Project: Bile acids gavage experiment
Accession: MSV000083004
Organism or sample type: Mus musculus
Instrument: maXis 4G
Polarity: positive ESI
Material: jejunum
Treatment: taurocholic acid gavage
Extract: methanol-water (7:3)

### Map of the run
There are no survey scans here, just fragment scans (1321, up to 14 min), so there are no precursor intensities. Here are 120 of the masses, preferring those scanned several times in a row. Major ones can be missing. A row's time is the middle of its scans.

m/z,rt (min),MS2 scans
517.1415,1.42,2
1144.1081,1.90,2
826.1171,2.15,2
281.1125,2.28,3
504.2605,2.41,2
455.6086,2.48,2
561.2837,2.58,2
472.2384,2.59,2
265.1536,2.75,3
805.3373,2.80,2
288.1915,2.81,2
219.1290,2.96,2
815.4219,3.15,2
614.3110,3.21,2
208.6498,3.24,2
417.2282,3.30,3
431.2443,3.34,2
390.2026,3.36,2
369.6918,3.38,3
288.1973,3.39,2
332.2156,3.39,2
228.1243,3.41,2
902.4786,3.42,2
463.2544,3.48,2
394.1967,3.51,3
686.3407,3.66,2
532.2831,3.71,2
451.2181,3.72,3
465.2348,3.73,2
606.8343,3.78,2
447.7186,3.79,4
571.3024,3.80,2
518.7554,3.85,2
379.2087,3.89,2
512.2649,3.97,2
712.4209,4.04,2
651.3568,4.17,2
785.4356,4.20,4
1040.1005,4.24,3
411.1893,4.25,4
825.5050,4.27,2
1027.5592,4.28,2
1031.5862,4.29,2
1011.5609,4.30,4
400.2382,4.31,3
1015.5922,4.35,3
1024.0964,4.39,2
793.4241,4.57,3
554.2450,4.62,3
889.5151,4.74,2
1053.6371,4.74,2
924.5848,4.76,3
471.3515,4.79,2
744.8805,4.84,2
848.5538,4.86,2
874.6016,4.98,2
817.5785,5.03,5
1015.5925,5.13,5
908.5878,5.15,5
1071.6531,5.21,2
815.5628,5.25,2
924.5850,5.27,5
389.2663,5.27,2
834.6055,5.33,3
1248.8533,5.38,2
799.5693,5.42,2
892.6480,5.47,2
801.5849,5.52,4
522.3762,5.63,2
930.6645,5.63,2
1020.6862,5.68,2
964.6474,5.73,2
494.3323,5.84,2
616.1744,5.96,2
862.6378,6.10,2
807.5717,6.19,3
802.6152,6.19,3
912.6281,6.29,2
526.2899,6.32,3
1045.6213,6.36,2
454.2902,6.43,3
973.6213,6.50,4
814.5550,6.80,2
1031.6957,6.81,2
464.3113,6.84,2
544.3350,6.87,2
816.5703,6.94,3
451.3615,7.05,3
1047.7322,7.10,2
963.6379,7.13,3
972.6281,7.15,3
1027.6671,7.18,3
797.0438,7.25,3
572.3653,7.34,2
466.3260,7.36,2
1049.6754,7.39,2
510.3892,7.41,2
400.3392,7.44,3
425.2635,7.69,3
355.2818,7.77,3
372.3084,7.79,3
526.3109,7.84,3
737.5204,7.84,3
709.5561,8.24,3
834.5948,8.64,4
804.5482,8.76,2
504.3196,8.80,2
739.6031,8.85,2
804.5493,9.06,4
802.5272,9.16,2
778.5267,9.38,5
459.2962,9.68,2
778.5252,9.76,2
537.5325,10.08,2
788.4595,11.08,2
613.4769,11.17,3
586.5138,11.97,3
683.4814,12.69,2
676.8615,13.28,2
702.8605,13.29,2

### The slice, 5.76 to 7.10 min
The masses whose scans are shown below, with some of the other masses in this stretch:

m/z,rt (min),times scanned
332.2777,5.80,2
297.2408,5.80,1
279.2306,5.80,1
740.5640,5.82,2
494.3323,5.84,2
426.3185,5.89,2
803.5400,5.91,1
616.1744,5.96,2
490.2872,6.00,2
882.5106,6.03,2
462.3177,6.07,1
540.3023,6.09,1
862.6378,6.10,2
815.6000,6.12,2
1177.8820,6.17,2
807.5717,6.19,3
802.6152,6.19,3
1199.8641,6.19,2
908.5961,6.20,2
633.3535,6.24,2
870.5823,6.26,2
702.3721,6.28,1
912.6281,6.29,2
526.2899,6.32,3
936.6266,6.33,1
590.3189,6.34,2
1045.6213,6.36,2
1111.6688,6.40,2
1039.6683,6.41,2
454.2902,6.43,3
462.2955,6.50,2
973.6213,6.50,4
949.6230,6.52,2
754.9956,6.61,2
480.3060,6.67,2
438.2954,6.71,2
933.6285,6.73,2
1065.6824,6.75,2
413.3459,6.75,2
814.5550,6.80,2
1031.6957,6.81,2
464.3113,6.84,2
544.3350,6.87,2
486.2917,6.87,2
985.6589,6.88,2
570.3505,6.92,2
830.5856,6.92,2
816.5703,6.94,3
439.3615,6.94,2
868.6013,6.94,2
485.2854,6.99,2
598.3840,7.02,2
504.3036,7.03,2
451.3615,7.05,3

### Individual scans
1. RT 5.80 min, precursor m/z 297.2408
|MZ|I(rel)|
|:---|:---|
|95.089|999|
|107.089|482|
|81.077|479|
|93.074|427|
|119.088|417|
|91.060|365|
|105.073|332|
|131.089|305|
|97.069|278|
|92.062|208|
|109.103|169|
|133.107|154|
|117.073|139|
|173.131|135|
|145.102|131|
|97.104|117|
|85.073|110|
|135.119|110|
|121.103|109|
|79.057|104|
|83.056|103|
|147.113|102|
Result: Ion formula C18H33O3+; adduct and structure open. Some main peaks are unassigned, so the spectrum may be mixed.

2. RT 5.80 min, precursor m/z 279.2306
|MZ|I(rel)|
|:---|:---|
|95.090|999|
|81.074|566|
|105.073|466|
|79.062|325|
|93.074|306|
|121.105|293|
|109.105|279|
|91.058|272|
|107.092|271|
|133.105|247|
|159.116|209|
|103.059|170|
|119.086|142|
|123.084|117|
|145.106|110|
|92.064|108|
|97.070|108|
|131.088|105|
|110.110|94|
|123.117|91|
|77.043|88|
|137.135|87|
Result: Ion formula C18H31O2+; adduct and structure open. Some main peaks are unassigned, so the spectrum may be mixed.

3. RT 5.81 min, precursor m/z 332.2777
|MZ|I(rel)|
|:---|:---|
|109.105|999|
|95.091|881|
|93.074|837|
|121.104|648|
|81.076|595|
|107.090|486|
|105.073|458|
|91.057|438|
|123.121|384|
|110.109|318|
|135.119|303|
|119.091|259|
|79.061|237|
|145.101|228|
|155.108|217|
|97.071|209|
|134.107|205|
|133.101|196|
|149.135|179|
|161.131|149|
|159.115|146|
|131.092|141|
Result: Best ion formula, uncertain: C18H38NO4+. Some main peaks are unassigned, so the spectrum may be mixed.

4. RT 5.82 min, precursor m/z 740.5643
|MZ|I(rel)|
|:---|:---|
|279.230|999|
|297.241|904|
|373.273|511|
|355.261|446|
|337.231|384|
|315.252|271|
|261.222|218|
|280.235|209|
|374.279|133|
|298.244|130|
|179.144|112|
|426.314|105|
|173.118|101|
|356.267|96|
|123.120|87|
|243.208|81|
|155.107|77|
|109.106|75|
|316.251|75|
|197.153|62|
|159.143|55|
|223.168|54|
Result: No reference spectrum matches. No confident formula. Small ions: 173.118 C9H17O3+, 155.107 C9H15O2+.

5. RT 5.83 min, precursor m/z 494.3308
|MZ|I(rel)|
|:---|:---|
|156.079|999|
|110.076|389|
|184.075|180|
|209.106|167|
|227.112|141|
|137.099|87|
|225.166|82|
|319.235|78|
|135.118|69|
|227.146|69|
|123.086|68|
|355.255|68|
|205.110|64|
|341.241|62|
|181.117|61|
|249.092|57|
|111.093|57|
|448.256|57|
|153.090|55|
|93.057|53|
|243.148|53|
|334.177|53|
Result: C25H44N5O5+; most likely C25H43N5O5 as [M+H]+. No structure assigned. A better scan would help confirm this. Estimated probability 0.71.
Ranked candidates for C25H43N5O5 [M+H]+:
  14% CCCCCCCCCCCCCC(=O)NCC(=O)NC(C)C(=O)NC(Cc1cnc[nH]1)C(=O)O
  3% CCCCCCCCCCCCCC(=O)NC(C)C(=O)NCC(=O)NC(Cc1cnc[nH]1)C(=O)O (in silico)
  83% other
Assigned peaks:
  334.177 C17H24N3O4+
  319.235 C14H31N4O4+
  249.092 C17H13O2+
  209.106 C11H15NO3+•
  184.075 C10H8N4+•

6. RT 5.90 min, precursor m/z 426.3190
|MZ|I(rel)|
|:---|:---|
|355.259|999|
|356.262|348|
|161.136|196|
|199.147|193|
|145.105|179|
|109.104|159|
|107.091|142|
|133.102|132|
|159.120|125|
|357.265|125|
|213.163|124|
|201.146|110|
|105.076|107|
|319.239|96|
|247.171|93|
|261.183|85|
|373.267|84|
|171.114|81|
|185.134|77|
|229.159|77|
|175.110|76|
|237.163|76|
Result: Ion formula C24H44NO5+; adduct and structure open. Some main peaks are unassigned, so the spectrum may be mixed.

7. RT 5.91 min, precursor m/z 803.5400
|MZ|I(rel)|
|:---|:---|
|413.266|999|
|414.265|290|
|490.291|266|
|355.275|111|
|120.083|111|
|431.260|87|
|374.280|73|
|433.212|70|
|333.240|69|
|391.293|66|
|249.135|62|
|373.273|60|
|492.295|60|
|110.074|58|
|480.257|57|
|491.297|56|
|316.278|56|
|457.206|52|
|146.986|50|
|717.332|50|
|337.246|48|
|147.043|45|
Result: Ion formula C48H76NaO8+; adduct and structure open. Estimated probability 0.92.
Assigned peaks:
  490.291 C26H43NaO7+•
  431.260 C29H35O3+
  413.266 C24H38NaO4+
  333.240 C19H34NaO3+
  249.135 C11H21O6+
  147.043 C9H7O2+

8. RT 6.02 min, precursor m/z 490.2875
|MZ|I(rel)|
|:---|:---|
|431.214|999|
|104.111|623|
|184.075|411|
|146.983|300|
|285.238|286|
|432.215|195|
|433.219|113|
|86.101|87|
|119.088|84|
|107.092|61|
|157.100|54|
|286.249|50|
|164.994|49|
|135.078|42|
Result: Ion formula C22H46NNaO7P+; adduct and structure open. A better scan would help confirm this.

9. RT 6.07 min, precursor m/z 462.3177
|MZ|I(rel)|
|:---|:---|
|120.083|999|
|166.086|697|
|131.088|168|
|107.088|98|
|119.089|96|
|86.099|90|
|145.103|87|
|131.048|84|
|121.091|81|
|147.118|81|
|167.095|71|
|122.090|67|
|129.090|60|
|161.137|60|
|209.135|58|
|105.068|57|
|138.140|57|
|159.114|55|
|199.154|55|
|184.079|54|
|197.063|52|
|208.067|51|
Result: C27H44NO5+; most likely C27H43NO5 as [M+H]+. No structure assigned. Some main peaks are unassigned, so the spectrum may be mixed.

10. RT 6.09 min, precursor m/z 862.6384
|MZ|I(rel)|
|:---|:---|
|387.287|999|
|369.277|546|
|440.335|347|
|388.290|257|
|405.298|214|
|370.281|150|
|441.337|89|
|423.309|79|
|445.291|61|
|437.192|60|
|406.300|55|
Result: Best ion formula, uncertain: C50H88NO10+. This ion alone may not settle the call.

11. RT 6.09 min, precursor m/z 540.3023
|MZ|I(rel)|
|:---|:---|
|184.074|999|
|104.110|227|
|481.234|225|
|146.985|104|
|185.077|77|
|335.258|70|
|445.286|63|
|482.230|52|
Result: Ion formula C26H48NNaO7P+; adduct and structure open. Estimated probability 0.99.
Assigned peaks:
  482.230 C22H38NNaO7P+ loss of C4H10
  481.234 C23H39NaO7P+ loss of C3H9N
  445.286 C25H43NaO3P+ loss of CH5NO4
  146.985 C4H4O4P+

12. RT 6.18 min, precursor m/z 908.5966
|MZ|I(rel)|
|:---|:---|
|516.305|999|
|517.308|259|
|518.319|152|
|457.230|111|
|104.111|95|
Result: Best ion formula, uncertain: C50H87NO11P+. A better scan would help confirm this. Estimated probability 0.69.

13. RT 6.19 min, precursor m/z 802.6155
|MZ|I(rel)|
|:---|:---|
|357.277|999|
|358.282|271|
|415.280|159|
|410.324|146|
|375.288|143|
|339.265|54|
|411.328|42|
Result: Ion formula C48H84NO8+; adduct and structure open. This ion alone may not settle the call.

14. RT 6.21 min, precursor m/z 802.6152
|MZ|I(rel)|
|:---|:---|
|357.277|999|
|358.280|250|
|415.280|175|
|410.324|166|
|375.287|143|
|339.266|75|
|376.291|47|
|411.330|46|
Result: Best ion formula, uncertain: C48H84NO8+. This ion alone may not settle the call.

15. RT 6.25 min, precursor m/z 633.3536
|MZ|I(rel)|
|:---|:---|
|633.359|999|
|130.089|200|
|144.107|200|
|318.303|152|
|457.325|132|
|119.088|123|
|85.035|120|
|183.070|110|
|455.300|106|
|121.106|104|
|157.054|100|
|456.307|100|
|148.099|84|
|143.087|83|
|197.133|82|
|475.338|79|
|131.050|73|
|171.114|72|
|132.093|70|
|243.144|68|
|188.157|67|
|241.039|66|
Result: Best ion formula, uncertain: C33H54NaO10+. A better scan would help confirm this.

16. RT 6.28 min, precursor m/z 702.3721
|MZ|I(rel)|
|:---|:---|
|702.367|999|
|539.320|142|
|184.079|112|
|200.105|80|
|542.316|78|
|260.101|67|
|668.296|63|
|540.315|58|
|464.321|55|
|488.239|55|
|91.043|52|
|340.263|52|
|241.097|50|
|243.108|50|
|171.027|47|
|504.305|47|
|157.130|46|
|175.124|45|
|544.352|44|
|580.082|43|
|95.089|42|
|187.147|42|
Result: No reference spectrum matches. No confident formula.

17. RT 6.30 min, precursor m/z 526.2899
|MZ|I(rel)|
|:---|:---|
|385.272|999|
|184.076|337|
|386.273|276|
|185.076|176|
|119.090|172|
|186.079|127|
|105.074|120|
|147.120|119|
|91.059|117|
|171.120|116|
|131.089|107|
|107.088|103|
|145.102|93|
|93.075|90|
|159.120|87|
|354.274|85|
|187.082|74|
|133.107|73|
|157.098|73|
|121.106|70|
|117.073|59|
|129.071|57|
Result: Ion formula C27H45NO7P+; adduct and structure open.

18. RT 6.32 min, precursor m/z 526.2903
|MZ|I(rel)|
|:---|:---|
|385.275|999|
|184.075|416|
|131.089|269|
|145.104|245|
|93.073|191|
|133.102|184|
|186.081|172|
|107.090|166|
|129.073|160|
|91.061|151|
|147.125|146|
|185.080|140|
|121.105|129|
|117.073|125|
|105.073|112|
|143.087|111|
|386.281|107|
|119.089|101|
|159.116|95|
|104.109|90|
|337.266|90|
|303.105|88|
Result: Best ion formula, uncertain: C27H45NO7P+. Estimated probability 0.70.
Assigned peaks:
  385.275 C25H37O3+
  184.075 C12H10NO+
  143.087 C11H11+
  133.102 C10H13+

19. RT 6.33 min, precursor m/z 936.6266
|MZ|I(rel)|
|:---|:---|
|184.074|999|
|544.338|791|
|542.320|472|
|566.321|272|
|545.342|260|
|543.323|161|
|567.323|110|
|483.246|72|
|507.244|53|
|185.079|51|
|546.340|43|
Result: Best ion formula, uncertain: C52H91NO11P+. Estimated probability 0.55.
Assigned peaks:
  184.074 C5H15NO4P+

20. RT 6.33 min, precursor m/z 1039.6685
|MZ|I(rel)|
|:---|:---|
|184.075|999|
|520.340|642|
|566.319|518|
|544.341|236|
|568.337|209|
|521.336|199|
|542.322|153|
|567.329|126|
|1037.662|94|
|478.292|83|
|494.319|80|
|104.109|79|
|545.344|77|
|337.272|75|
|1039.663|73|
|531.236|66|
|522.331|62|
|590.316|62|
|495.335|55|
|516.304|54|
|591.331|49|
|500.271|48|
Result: Best ion formula, uncertain: C52H101N2O14P2+. A better scan would help confirm this. Some main peaks are unassigned, so the spectrum may be mixed.

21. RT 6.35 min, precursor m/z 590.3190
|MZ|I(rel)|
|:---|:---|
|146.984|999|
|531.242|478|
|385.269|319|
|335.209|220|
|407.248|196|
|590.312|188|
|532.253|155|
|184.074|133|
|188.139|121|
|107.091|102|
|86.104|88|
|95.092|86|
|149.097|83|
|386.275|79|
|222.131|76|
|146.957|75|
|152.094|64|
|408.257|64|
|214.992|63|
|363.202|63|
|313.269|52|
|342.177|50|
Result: A weak lead: LPC 22:6, C30H50NO7P, [M+Na]+. A better scan would help confirm this. Estimated probability 0.58.
Assigned peaks:
  335.209 C19H29NO4+•
  149.097 C10H13O+
  146.984 C4H4O4P+

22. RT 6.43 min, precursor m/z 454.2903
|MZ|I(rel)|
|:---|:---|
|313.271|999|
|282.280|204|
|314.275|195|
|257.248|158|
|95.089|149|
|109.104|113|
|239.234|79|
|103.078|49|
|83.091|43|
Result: Ion formula C21H45NO7P+; adduct and structure open. A better scan would help confirm this.

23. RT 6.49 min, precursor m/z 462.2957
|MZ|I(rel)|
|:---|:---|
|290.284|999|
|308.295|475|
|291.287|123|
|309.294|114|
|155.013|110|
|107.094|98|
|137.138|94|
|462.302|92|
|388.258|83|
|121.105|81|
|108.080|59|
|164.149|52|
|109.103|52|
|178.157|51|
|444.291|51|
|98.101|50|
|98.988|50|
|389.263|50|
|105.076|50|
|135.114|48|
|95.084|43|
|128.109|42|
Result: Probably LPE O-18:3, C23H44NO6P, as [M+H]+. A better scan would help confirm this. Estimated probability 0.77.
Assigned peaks:
  462.302 C23H45NO6P+ (precursor)
  308.295 C20H38NO+
  290.284 C20H36N+
  108.080 C7H10N+

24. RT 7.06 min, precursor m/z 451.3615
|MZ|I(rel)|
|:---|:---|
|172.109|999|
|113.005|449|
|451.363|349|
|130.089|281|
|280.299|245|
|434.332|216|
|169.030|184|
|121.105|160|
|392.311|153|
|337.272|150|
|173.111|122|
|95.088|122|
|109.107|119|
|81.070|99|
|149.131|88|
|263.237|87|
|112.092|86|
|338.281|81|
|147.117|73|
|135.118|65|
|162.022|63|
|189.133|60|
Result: Ion formula C25H47N4O3+; adduct and structure open.

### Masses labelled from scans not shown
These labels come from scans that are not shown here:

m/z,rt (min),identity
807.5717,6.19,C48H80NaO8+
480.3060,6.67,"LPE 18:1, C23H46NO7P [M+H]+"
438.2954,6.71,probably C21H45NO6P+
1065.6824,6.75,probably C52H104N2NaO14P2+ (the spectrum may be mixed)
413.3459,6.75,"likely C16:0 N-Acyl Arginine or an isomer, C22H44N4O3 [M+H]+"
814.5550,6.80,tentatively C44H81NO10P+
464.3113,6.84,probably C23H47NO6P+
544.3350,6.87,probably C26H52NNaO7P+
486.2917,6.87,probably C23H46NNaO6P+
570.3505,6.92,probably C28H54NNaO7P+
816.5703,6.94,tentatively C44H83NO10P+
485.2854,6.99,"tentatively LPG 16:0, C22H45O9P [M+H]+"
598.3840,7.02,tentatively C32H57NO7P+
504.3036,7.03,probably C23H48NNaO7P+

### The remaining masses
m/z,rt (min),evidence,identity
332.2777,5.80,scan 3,tentatively C18H38NO4+ (the spectrum may be mixed)
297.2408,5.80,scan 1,probably C18H33O3+ (the spectrum may be mixed)
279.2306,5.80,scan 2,probably C18H31O2+ (the spectrum may be mixed)
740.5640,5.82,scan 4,unassigned
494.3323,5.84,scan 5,probably C25H43N5O5 [M+H]+
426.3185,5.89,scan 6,probably C24H44NO5+ (the spectrum may be mixed)
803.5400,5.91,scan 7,C48H76NaO8+
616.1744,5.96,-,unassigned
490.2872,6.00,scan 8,probably C22H46NNaO7P+
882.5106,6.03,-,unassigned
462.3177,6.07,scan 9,probably C27H43NO5 [M+H]+ (the spectrum may be mixed)
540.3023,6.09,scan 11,C26H48NNaO7P+
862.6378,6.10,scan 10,tentatively C50H88NO10+
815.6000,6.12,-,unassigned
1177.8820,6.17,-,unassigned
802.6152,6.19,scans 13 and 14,probably C48H84NO8+
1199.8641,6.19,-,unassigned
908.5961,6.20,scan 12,tentatively C50H87NO11P+
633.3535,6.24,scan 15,tentatively C33H54NaO10+
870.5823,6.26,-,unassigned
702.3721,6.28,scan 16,unassigned
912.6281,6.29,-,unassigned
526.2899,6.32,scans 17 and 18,probably C27H45NO7P+
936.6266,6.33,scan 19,tentatively C52H91NO11P+
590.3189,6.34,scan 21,"tentatively LPC 22:6, C30H50NO7P [M+Na]+"
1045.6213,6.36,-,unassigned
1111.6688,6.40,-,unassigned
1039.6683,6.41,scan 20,tentatively C52H101N2O14P2+ (the spectrum may be mixed)
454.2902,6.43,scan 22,probably C21H45NO7P+
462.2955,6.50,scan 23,"likely LPE O-18:3, C23H44NO6P [M+H]+"
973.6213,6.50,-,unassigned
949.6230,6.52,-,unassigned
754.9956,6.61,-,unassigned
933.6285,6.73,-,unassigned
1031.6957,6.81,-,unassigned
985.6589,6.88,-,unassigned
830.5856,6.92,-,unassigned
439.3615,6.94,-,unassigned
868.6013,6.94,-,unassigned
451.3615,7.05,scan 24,probably C25H47N4O3+